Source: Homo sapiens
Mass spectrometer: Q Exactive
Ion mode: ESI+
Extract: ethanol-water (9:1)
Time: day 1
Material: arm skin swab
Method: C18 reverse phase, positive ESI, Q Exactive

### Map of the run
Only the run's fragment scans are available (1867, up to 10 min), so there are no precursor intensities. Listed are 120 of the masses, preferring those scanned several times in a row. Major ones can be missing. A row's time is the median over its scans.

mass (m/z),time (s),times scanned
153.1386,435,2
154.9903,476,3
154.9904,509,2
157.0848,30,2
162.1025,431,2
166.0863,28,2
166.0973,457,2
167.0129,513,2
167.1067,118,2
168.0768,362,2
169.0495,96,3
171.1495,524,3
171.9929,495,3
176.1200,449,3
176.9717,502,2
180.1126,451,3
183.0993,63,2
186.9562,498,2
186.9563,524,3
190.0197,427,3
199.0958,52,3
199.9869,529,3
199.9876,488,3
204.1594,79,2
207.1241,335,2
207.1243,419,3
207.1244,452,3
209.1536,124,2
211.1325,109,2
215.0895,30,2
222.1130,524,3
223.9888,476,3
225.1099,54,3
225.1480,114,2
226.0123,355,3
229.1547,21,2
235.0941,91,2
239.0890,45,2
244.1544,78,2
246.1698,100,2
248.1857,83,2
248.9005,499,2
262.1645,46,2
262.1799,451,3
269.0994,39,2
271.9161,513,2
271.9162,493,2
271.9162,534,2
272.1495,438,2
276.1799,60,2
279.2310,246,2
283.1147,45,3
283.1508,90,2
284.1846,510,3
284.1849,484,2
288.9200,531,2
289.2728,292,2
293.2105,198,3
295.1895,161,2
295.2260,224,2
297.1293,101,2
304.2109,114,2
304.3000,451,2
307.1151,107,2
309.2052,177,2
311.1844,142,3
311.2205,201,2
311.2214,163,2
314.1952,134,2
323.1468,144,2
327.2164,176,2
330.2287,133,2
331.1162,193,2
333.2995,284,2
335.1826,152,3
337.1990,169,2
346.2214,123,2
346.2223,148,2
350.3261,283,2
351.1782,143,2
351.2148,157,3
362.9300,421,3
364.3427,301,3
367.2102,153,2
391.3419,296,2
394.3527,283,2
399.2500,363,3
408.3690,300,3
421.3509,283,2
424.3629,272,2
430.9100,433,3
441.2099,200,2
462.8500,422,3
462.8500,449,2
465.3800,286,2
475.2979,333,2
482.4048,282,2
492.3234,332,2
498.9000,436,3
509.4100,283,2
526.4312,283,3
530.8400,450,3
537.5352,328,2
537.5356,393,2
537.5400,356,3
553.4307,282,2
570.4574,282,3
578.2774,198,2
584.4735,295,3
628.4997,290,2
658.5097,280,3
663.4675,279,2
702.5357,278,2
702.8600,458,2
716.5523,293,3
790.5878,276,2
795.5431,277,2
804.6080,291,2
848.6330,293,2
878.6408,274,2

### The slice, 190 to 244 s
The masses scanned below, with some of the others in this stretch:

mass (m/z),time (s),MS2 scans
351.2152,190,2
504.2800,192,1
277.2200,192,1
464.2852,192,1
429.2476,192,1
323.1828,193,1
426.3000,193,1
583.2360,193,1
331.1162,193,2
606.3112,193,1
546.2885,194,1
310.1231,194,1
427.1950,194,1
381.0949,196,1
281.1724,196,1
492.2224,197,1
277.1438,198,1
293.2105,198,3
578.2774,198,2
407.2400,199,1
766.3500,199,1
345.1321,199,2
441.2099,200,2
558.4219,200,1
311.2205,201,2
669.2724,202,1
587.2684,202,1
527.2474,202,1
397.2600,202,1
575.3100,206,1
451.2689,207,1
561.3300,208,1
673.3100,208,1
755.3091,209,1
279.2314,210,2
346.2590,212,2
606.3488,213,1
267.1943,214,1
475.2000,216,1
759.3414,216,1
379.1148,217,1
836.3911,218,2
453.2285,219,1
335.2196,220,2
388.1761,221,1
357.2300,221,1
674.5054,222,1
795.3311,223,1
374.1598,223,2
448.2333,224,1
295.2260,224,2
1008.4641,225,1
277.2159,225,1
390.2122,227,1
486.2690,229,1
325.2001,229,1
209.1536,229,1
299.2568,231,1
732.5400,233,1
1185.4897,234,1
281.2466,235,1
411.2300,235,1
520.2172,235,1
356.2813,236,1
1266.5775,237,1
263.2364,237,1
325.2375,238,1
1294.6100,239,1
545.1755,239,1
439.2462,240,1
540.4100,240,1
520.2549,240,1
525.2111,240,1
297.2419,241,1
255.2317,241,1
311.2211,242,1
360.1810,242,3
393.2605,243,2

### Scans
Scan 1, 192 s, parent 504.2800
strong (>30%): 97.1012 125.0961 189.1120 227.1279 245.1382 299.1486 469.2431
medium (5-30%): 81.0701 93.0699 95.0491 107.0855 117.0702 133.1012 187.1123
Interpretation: C24H42NO10+; most likely C24H38O10 as [M+NH4]+. No structure assigned. This scan alone may not settle the call. (p = 0.85).
Peak formulas, by exact mass: m/z 469.2431 C24H37O9+ (loss of H2O + NH3) | m/z 299.1486 C15H23O6+ | m/z 245.1382 C12H21O5+ | m/z 227.1279 C12H19O4+ | m/z 189.1120 C9H17O4+ | m/z 187.1123 C13H15O+ | m/z 133.1012 C10H13+ | m/z 125.0961 C8H13O+ | m/z 117.0702 C9H9+ | m/z 107.0855 C8H11+ | m/z 97.1012 C7H13+ | m/z 95.0491 C6H7O+ | m/z 93.0699 C7H9+ | m/z 81.0701 C6H9+

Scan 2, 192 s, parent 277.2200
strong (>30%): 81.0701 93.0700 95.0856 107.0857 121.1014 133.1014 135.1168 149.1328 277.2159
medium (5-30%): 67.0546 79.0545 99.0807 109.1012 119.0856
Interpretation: Ranked ion formulas (unconfirmed): C15H33O2S+ 0.20. Fragments with one fitting formula: 67.0546 C5H7+.

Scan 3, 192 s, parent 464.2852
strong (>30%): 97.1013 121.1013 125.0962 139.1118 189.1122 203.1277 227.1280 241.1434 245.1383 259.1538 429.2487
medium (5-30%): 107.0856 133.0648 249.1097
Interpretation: Best ion formula, uncertain: C22H42NO9+.
Peak formulas, by exact mass: m/z 429.2487 C22H37O8+ (loss of H2O + NH3) | m/z 259.1538 C13H23O5+ | m/z 245.1383 C12H21O5+ | m/z 241.1434 C13H21O4+ | m/z 227.1280 C12H19O4+ | m/z 203.1277 C10H19O4+ | m/z 189.1122 C9H17O4+ | m/z 139.1118 C9H15O+ | m/z 133.0648 C9H9O+ | m/z 125.0962 C8H13O+ | m/z 121.1013 C9H13+ | m/z 107.0856 C8H11+ | m/z 97.1013 C7H13+

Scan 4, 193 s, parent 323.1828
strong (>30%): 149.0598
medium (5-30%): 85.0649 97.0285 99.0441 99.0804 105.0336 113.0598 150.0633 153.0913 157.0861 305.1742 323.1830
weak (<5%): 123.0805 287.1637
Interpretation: Ranked ion formulas (unconfirmed): C16H28NaO5+ 0.09; C13H27N2O7+ 0.08. Fragments with one fitting formula: 157.0861 C8H13O3+, 85.0649 C5H9O+.

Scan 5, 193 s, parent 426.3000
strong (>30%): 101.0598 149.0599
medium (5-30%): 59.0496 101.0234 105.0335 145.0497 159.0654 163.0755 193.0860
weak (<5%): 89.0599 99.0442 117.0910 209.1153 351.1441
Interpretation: Best ion formula, uncertain: C27H40NO3+. (p = 0.61).
Peak formulas, by exact mass: m/z 193.0860 C11H13O3+ | m/z 163.0755 C10H11O2+ | m/z 149.0599 C9H9O2+ | m/z 117.0910 C6H13O2+ | m/z 105.0335 C7H5O+ | m/z 101.0598 C5H9O2+ | m/z 101.0234 C4H5O3+ | m/z 99.0442 C5H7O2+ | m/z 59.0496 C3H7O+

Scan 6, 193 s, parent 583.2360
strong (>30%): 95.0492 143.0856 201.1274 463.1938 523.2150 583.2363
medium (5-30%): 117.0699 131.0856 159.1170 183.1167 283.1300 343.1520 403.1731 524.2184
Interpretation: Best ion formula, uncertain: C26H40NaO13+. (p = 0.74).
Peak formulas, by exact mass: m/z 583.2363 C26H40NaO13+ precursor | m/z 523.2150 C24H36NaO11+ (loss of C2H4O2) | m/z 403.1731 C20H28NaO7+ | m/z 343.1520 C18H24NaO5+ | m/z 283.1300 C16H20NaO3+ | m/z 201.1274 C14H17O+ | m/z 183.1167 C14H15+ | m/z 159.1170 C12H15+ | m/z 143.0856 C11H11+ | m/z 131.0856 C10H11+ | m/z 117.0699 C9H9+ | m/z 95.0492 C6H7O+

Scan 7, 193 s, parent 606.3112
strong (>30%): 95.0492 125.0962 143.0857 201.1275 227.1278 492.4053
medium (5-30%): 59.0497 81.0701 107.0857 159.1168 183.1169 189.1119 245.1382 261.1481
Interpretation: Ranked ion formulas (unconfirmed): C28H48NO13+ 0.73. If right, neutral C28H44O13, [M+NH4]+. Assuming C28H48NO13+: fragments: 261.1481 C16H21O3+, 245.1382 C12H21O5+, 227.1278 C12H19O4+, 201.1275 C14H17O+, 189.1119 C9H17O4+, 183.1169 C14H15+, 159.1168 C12H15+, 143.0857 C11H11+, 125.0962 C8H13O+, 107.0857 C8H11+, 95.0492 C6H7O+, 81.0701 C6H9+, 59.0497 C3H7O+.

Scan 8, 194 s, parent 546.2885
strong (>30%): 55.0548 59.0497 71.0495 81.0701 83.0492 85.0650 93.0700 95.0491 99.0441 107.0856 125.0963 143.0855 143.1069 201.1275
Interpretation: Ranked ion formulas (unconfirmed): C26H44NO11+ 0.20; C30H44NO6S+ 0.08. Fragments with one fitting formula: 143.1069 C8H15O2+, 143.0855 C11H11+, 125.0963 C8H13O+, 107.0856 C8H11+, 93.0700 C7H9+, 85.0650 C5H9O+, 81.0701 C6H9+, 71.0495 C4H7O+, 59.0497 C3H7O+, 55.0548 C4H7+.

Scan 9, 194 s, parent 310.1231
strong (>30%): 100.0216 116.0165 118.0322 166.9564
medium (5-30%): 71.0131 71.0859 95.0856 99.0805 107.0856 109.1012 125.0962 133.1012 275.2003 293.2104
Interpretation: C12H25NO4PS+; most likely C12H24NO4PS as [M+H]+. No structure assigned. This scan alone may not settle the call. (p = 0.75).
Peak formulas, by exact mass: m/z 166.9564 C3H4O4PS+ | m/z 133.1012 C10H13+ | m/z 125.0962 C8H13O+ | m/z 118.0322 C4H8NOS+ | m/z 116.0165 C4H6NOS+ | m/z 109.1012 C8H13+ | m/z 107.0856 C8H11+ | m/z 100.0216 C4H6NS+ | m/z 99.0805 C6H11O+ | m/z 95.0856 C7H11+ | m/z 71.0859 C5H11+

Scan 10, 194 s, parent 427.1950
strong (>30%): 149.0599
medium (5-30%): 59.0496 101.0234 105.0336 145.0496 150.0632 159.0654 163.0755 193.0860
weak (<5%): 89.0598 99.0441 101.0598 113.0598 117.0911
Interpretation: Ranked ion formulas (unconfirmed): C21H31O9+ 0.60. If right, neutral C21H30O9, [M+H]+. Assuming C21H31O9+: fragments: 193.0860 C11H13O3+, 163.0755 C10H11O2+, 159.0654 C7H11O4+, 149.0599 C9H9O2+, 145.0496 C6H9O4+, 117.0911 C6H13O2+, 105.0336 C7H5O+, 101.0598 C5H9O2+, 101.0234 C4H5O3+, 99.0441 C5H7O2+, 59.0496 C3H7O+.

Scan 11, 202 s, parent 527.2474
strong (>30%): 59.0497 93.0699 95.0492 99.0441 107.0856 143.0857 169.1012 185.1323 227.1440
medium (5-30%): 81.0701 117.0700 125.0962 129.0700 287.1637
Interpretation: Ion formula C26H39O11+; adduct and structure open. (p = 0.98).
Peak formulas, by exact mass: m/z 287.1637 C18H23O3+ | m/z 227.1440 C16H19O+ | m/z 185.1323 C14H17+ | m/z 169.1012 C13H13+ | m/z 143.0857 C11H11+ | m/z 129.0700 C10H9+ | m/z 125.0962 C8H13O+ | m/z 117.0700 C9H9+ | m/z 107.0856 C8H11+ | m/z 99.0441 C5H7O2+ | m/z 95.0492 C6H7O+ | m/z 93.0699 C7H9+ | m/z 81.0701 C6H9+ | m/z 59.0497 C3H7O+

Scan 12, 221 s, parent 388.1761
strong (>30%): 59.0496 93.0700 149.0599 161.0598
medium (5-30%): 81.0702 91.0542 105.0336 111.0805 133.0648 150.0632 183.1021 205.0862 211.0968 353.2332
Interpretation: C21H26NO6+; most likely C21H22O6 as [M+NH4]+. No structure assigned. (p = 0.98).
Peak formulas, by exact mass: m/z 211.0968 C11H15O4+ | m/z 205.0862 C12H13O3+ | m/z 183.1021 C10H15O3+ | m/z 161.0598 C10H9O2+ | m/z 149.0599 C9H9O2+ | m/z 133.0648 C9H9O+ | m/z 111.0805 C7H11O+ | m/z 105.0336 C7H5O+ | m/z 93.0700 C7H9+ | m/z 91.0542 C7H7+ | m/z 81.0702 C6H9+ | m/z 59.0496 C3H7O+

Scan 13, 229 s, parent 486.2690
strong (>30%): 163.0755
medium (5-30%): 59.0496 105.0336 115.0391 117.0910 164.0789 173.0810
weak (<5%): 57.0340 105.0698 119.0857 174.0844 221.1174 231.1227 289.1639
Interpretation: C24H40NO9+; most likely C24H36O9 as [M+NH4]+. No structure assigned. (p = 0.94).
Peak formulas, by exact mass: m/z 173.0810 C8H13O4+ | m/z 163.0755 C10H11O2+ | m/z 117.0910 C6H13O2+ | m/z 115.0391 C5H7O3+ | m/z 105.0336 C7H5O+ | m/z 59.0496 C3H7O+

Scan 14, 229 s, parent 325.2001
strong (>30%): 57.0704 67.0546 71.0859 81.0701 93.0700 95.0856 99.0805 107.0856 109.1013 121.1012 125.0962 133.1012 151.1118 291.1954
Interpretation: Best ion formula, uncertain: C18H29O5+. (p = 0.85).
Peak formulas, by exact mass: m/z 151.1118 C10H15O+ | m/z 133.1012 C10H13+ | m/z 125.0962 C8H13O+ | m/z 121.1012 C9H13+ | m/z 109.1013 C8H13+ | m/z 107.0856 C8H11+ | m/z 99.0805 C6H11O+ | m/z 95.0856 C7H11+ | m/z 93.0700 C7H9+ | m/z 81.0701 C6H9+ | m/z 71.0859 C5H11+ | m/z 67.0546 C5H7+ | m/z 57.0704 C4H9+

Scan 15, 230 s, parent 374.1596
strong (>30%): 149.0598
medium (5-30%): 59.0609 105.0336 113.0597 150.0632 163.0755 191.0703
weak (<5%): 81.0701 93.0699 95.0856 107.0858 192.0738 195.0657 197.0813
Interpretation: C20H24NO6+; most likely C20H20O6 as [M+NH4]+. No structure assigned. (p = 0.91).
Peak formulas, by exact mass: m/z 191.0703 C11H11O3+ | m/z 163.0755 C10H11O2+ | m/z 149.0598 C9H9O2+ | m/z 113.0597 C6H9O2+ | m/z 105.0336 C7H5O+

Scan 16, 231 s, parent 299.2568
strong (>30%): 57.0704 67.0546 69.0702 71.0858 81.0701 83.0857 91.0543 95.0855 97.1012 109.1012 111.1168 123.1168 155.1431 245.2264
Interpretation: Ion formula C18H35O3+; adduct and structure open. (p = 1.00). Class: Fatty Acyls.
Peak formulas, by exact mass: m/z 245.2264 C18H29+ (loss of 3 H2O) | m/z 155.1431 C10H19O+ | m/z 123.1168 C9H15+ | m/z 111.1168 C8H15+ | m/z 109.1012 C8H13+ | m/z 97.1012 C7H13+ | m/z 95.0855 C7H11+ | m/z 91.0543 C7H7+ | m/z 83.0857 C6H11+ | m/z 81.0701 C6H9+ | m/z 71.0858 C5H11+ | m/z 69.0702 C5H9+ | m/z 67.0546 C5H7+ | m/z 57.0704 C4H9+

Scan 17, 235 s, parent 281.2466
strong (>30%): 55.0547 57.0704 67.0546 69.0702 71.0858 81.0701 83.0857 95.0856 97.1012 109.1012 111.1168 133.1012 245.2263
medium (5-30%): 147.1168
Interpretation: Ion formula C18H33O2+; adduct and structure open. (p = 1.00).
Peak formulas, by exact mass: m/z 245.2263 C18H29+ (loss of 2 H2O) | m/z 147.1168 C11H15+ | m/z 133.1012 C10H13+ | m/z 111.1168 C8H15+ | m/z 109.1012 C8H13+ | m/z 97.1012 C7H13+ | m/z 95.0856 C7H11+ | m/z 83.0857 C6H11+ | m/z 81.0701 C6H9+ | m/z 71.0858 C5H11+ | m/z 69.0702 C5H9+ | m/z 67.0546 C5H7+ | m/z 57.0704 C4H9+ | m/z 55.0547 C4H7+

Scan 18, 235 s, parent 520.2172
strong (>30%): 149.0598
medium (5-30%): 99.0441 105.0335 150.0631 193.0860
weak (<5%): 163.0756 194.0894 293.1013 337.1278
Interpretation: C26H34NO10+; most likely C26H30O10 as [M+NH4]+. No structure assigned. (p = 0.97). Class: Benzene and substituted derivatives.
Chance of each structure for C26H30O10 [M+NH4]+: O=C(CCC(=O)OCCOCCOC(=O)c1ccccc1)OCCOCCOC(=O)c1ccccc1 (in silico) 0.23 | not listed 0.77
Peak formulas, by exact mass: m/z 337.1278 C17H21O7+ | m/z 193.0860 C11H13O3+ | m/z 149.0598 C9H9O2+ | m/z 105.0335 C7H5O+ | m/z 99.0441 C5H7O2+

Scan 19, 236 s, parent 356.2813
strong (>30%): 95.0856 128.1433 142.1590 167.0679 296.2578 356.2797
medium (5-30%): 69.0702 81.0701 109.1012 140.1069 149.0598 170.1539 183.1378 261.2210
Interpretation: C20H38NO4+; most likely C20H37NO4 as [M+H]+. No structure assigned. (p = 0.82).
Peak formulas, by exact mass: m/z 356.2797 C20H38NO4+ precursor | m/z 296.2578 C18H34NO2+ (loss of C2H4O2) | m/z 261.2210 C18H29O+ | m/z 183.1378 C11H19O2+ | m/z 170.1539 C10H20NO+ | m/z 149.0598 C9H9O2+ | m/z 142.1590 C9H20N+ | m/z 140.1069 C8H14NO+ | m/z 128.1433 C8H18N+ | m/z 109.1012 C8H13+ | m/z 95.0856 C7H11+ | m/z 81.0701 C6H9+ | m/z 69.0702 C5H9+

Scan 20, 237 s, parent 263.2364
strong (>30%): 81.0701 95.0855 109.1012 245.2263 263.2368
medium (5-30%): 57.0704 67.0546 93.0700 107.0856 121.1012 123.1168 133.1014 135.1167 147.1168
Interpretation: Ion formula C18H31O+; adduct and structure open. (p = 1.00). Class: Fatty Acyls.
Peak formulas, by exact mass: m/z 263.2368 C18H31O+ precursor | m/z 245.2263 C18H29+ (loss of H2O) | m/z 147.1168 C11H15+ | m/z 135.1167 C10H15+ | m/z 133.1014 C10H13+ | m/z 123.1168 C9H15+ | m/z 121.1012 C9H13+ | m/z 109.1012 C8H13+ | m/z 107.0856 C8H11+ | m/z 95.0855 C7H11+ | m/z 93.0700 C7H9+ | m/z 81.0701 C6H9+ | m/z 67.0546 C5H7+ | m/z 57.0704 C4H9+

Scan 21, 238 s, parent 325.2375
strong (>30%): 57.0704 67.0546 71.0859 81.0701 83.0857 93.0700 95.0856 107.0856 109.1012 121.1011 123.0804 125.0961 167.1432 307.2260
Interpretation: Best ion formula, uncertain: C19H33O4+. (p = 0.72).
Peak formulas, by exact mass: m/z 307.2260 C19H31O3+ (loss of H2O) | m/z 167.1432 C11H19O+ | m/z 125.0961 C8H13O+ | m/z 123.0804 C8H11O+ | m/z 121.1011 C9H13+ | m/z 109.1012 C8H13+ | m/z 107.0856 C8H11+ | m/z 95.0856 C7H11+ | m/z 93.0700 C7H9+ | m/z 83.0857 C6H11+ | m/z 81.0701 C6H9+ | m/z 71.0859 C5H11+ | m/z 67.0546 C5H7+ | m/z 57.0704 C4H9+

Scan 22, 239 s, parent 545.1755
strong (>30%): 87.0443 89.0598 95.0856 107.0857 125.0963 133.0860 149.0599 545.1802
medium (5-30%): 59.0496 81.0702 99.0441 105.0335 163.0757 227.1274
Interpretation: Fragments with one fitting formula: 133.0860 C6H13O3+, 125.0963 C8H13O+, 107.0857 C8H11+, 95.0856 C7H11+, 89.0598 C4H9O2+, 87.0443 C4H7O2+, 81.0702 C6H9+, 59.0496 C3H7O+. Commonly read as 133.0860 (polyethylene glycol unit), 89.0598 (polyethylene glycol unit), though other structures fit.

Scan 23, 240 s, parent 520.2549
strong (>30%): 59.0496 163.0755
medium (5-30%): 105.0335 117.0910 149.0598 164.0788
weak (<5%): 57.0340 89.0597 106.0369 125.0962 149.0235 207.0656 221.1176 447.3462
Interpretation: C27H38NO9+; most likely C27H34O9 as [M+NH4]+. No structure assigned. (p = 0.95). Class: Benzene and substituted derivatives.
Peak formulas, by exact mass: m/z 221.1176 C13H17O3+ | m/z 163.0755 C10H11O2+ | m/z 149.0598 C9H9O2+ | m/z 117.0910 C6H13O2+ | m/z 105.0335 C7H5O+ | m/z 59.0496 C3H7O+

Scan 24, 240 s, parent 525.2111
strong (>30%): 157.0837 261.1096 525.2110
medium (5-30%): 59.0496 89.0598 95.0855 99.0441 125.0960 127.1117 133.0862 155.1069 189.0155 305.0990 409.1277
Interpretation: Elutes with scan 23, and the two masses fit one molecule, C27H34O9, as [M+NH4]+ there and [M+Na]+ here. So this ion is probably C27H34NaO9+.
Peak formulas, by exact mass: m/z 525.2110 C27H34NaO9+ precursor | m/z 409.1277 C21H22NaO7+ | m/z 305.0990 C14H18NaO6+ | m/z 261.1096 C13H18NaO4+ | m/z 189.0155 C8H6NaO4+ | m/z 157.0837 C6H14NaO3+ | m/z 155.1069 C9H15O2+ | m/z 133.0862 C6H13O3+ | m/z 127.1117 C8H15O+ | m/z 125.0960 C8H13O+ | m/z 99.0441 C5H7O2+ | m/z 95.0855 C7H11+ | m/z 89.0598 C4H9O2+ | m/z 59.0496 C3H7O+

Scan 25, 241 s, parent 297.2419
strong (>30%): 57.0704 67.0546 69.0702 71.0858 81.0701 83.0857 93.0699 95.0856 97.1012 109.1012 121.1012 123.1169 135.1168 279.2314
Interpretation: Ion formula C18H33O3+; adduct and structure open. (p = 1.00).
Peak formulas, by exact mass: m/z 279.2314 C18H31O2+ (loss of H2O) | m/z 135.1168 C10H15+ | m/z 123.1169 C9H15+ | m/z 121.1012 C9H13+ | m/z 109.1012 C8H13+ | m/z 97.1012 C7H13+ | m/z 95.0856 C7H11+ | m/z 93.0699 C7H9+ | m/z 83.0857 C6H11+ | m/z 81.0701 C6H9+ | m/z 71.0858 C5H11+ | m/z 69.0702 C5H9+ | m/z 67.0546 C5H7+ | m/z 57.0704 C4H9+

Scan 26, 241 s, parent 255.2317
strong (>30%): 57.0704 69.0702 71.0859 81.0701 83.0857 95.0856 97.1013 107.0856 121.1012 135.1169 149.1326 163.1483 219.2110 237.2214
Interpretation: Ion formula C16H31O2+; adduct and structure open. (p = 1.00).
Peak formulas, by exact mass: m/z 237.2214 C16H29O+ (loss of H2O) | m/z 219.2110 C16H27+ (loss of 2 H2O) | m/z 135.1169 C10H15+ | m/z 121.1012 C9H13+ | m/z 107.0856 C8H11+ | m/z 97.1013 C7H13+ | m/z 95.0856 C7H11+ | m/z 83.0857 C6H11+ | m/z 81.0701 C6H9+ | m/z 71.0859 C5H11+ | m/z 69.0702 C5H9+ | m/z 57.0704 C4H9+

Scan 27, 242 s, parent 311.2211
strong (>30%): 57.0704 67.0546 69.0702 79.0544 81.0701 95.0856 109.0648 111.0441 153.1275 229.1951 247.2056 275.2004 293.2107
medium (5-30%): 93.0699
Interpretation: Ion formula C18H31O4+; adduct and structure open. (p = 1.00).
Peak formulas, by exact mass: m/z 293.2107 C18H29O3+ (loss of H2O) | m/z 275.2004 C18H27O2+ (loss of 2 H2O) | m/z 247.2056 C17H27O+ (loss of CH2O2 + H2O) | m/z 229.1951 C17H25+ | m/z 153.1275 C10H17O+ | m/z 111.0441 C6H7O2+ | m/z 109.0648 C7H9O+ | m/z 95.0856 C7H11+ | m/z 93.0699 C7H9+ | m/z 81.0701 C6H9+ | m/z 79.0544 C6H7+ | m/z 69.0702 C5H9+ | m/z 67.0546 C5H7+ | m/z 57.0704 C4H9+

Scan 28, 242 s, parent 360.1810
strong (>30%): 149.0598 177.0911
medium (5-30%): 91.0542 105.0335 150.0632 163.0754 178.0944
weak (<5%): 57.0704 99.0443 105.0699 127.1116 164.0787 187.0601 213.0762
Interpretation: C20H26NO5+; most likely C20H22O5 as [M+NH4]+. No structure assigned. (p = 0.96). Class: Benzene and substituted derivatives.
Chance of each structure for C20H22O5 [M+NH4]+: O=C(CCc1ccccc1)OCCOCCOC(=O)c1ccccc1 (in silico) 0.17 | Di(propylene glycol) dibenzoate, CC(COCC(C)OC(=O)c1ccccc1)OC(=O)c1ccccc1 0.06 | not listed 0.77
Peak formulas, by exact mass: m/z 177.0911 C11H13O2+ | m/z 163.0754 C10H11O2+ | m/z 149.0598 C9H9O2+ | m/z 105.0335 C7H5O+ | m/z 91.0542 C7H7+

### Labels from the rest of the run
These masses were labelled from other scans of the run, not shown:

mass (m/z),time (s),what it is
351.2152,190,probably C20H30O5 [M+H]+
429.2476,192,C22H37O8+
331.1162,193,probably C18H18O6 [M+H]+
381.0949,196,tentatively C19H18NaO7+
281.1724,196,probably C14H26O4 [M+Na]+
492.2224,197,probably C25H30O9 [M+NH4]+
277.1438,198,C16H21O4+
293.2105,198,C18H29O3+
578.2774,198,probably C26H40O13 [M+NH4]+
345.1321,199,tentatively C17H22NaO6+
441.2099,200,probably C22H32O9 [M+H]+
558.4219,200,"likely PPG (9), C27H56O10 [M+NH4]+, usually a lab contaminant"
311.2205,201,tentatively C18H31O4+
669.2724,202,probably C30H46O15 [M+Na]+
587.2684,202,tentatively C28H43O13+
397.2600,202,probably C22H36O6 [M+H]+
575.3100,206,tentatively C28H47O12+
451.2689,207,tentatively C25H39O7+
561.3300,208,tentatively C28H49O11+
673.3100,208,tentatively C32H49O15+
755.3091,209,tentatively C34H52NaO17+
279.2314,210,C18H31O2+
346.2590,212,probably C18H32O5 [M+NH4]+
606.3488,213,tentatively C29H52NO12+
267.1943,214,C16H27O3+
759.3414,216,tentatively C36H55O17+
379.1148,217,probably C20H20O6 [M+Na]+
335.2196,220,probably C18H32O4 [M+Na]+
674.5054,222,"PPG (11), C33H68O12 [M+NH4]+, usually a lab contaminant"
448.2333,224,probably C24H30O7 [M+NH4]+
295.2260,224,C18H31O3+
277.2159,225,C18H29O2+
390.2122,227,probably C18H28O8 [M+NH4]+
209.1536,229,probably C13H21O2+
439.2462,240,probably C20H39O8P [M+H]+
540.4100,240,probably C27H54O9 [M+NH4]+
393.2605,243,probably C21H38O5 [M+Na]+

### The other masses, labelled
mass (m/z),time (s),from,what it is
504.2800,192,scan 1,probably C24H38O10 [M+NH4]+
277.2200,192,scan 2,unlabelled
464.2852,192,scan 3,tentatively C22H42NO9+
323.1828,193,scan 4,unlabelled
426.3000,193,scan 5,tentatively C27H40NO3+
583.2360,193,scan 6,tentatively C26H40NaO13+
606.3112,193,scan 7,unlabelled
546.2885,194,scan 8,unlabelled
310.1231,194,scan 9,probably C12H24NO4PS [M+H]+
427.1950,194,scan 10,unlabelled
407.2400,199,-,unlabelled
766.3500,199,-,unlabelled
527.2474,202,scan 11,C26H39O11+
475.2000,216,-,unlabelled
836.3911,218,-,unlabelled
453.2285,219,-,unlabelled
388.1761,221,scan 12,probably C21H22O6 [M+NH4]+
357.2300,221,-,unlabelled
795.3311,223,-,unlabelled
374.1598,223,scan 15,probably C20H20O6 [M+NH4]+
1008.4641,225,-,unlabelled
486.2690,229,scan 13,probably C24H36O9 [M+NH4]+
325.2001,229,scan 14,tentatively C18H29O5+
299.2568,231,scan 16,C18H35O3+
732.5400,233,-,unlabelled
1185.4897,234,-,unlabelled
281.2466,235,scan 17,C18H33O2+
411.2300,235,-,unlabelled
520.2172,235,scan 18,probably C26H30O10 [M+NH4]+
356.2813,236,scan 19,probably C20H37NO4 [M+H]+
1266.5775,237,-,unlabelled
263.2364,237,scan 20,C18H31O+
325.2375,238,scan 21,tentatively C19H33O4+
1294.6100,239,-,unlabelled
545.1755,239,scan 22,unlabelled
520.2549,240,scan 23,probably C27H34O9 [M+NH4]+
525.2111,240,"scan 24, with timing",probably [M+Na]+ of the molecule that gives 520.2549 (C27H34O9)
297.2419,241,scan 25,C18H33O3+
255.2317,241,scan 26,C16H31O2+
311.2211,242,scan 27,C18H31O4+
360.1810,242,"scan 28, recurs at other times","probably C20H22O5 [M+NH4]+ (perhaps background, or a peak's tail)"

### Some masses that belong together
- At 240 s, 2 masses probably come from one molecule, C27H34O9: 520.2549 [M+NH4]+ and 525.2111 [M+Na]+.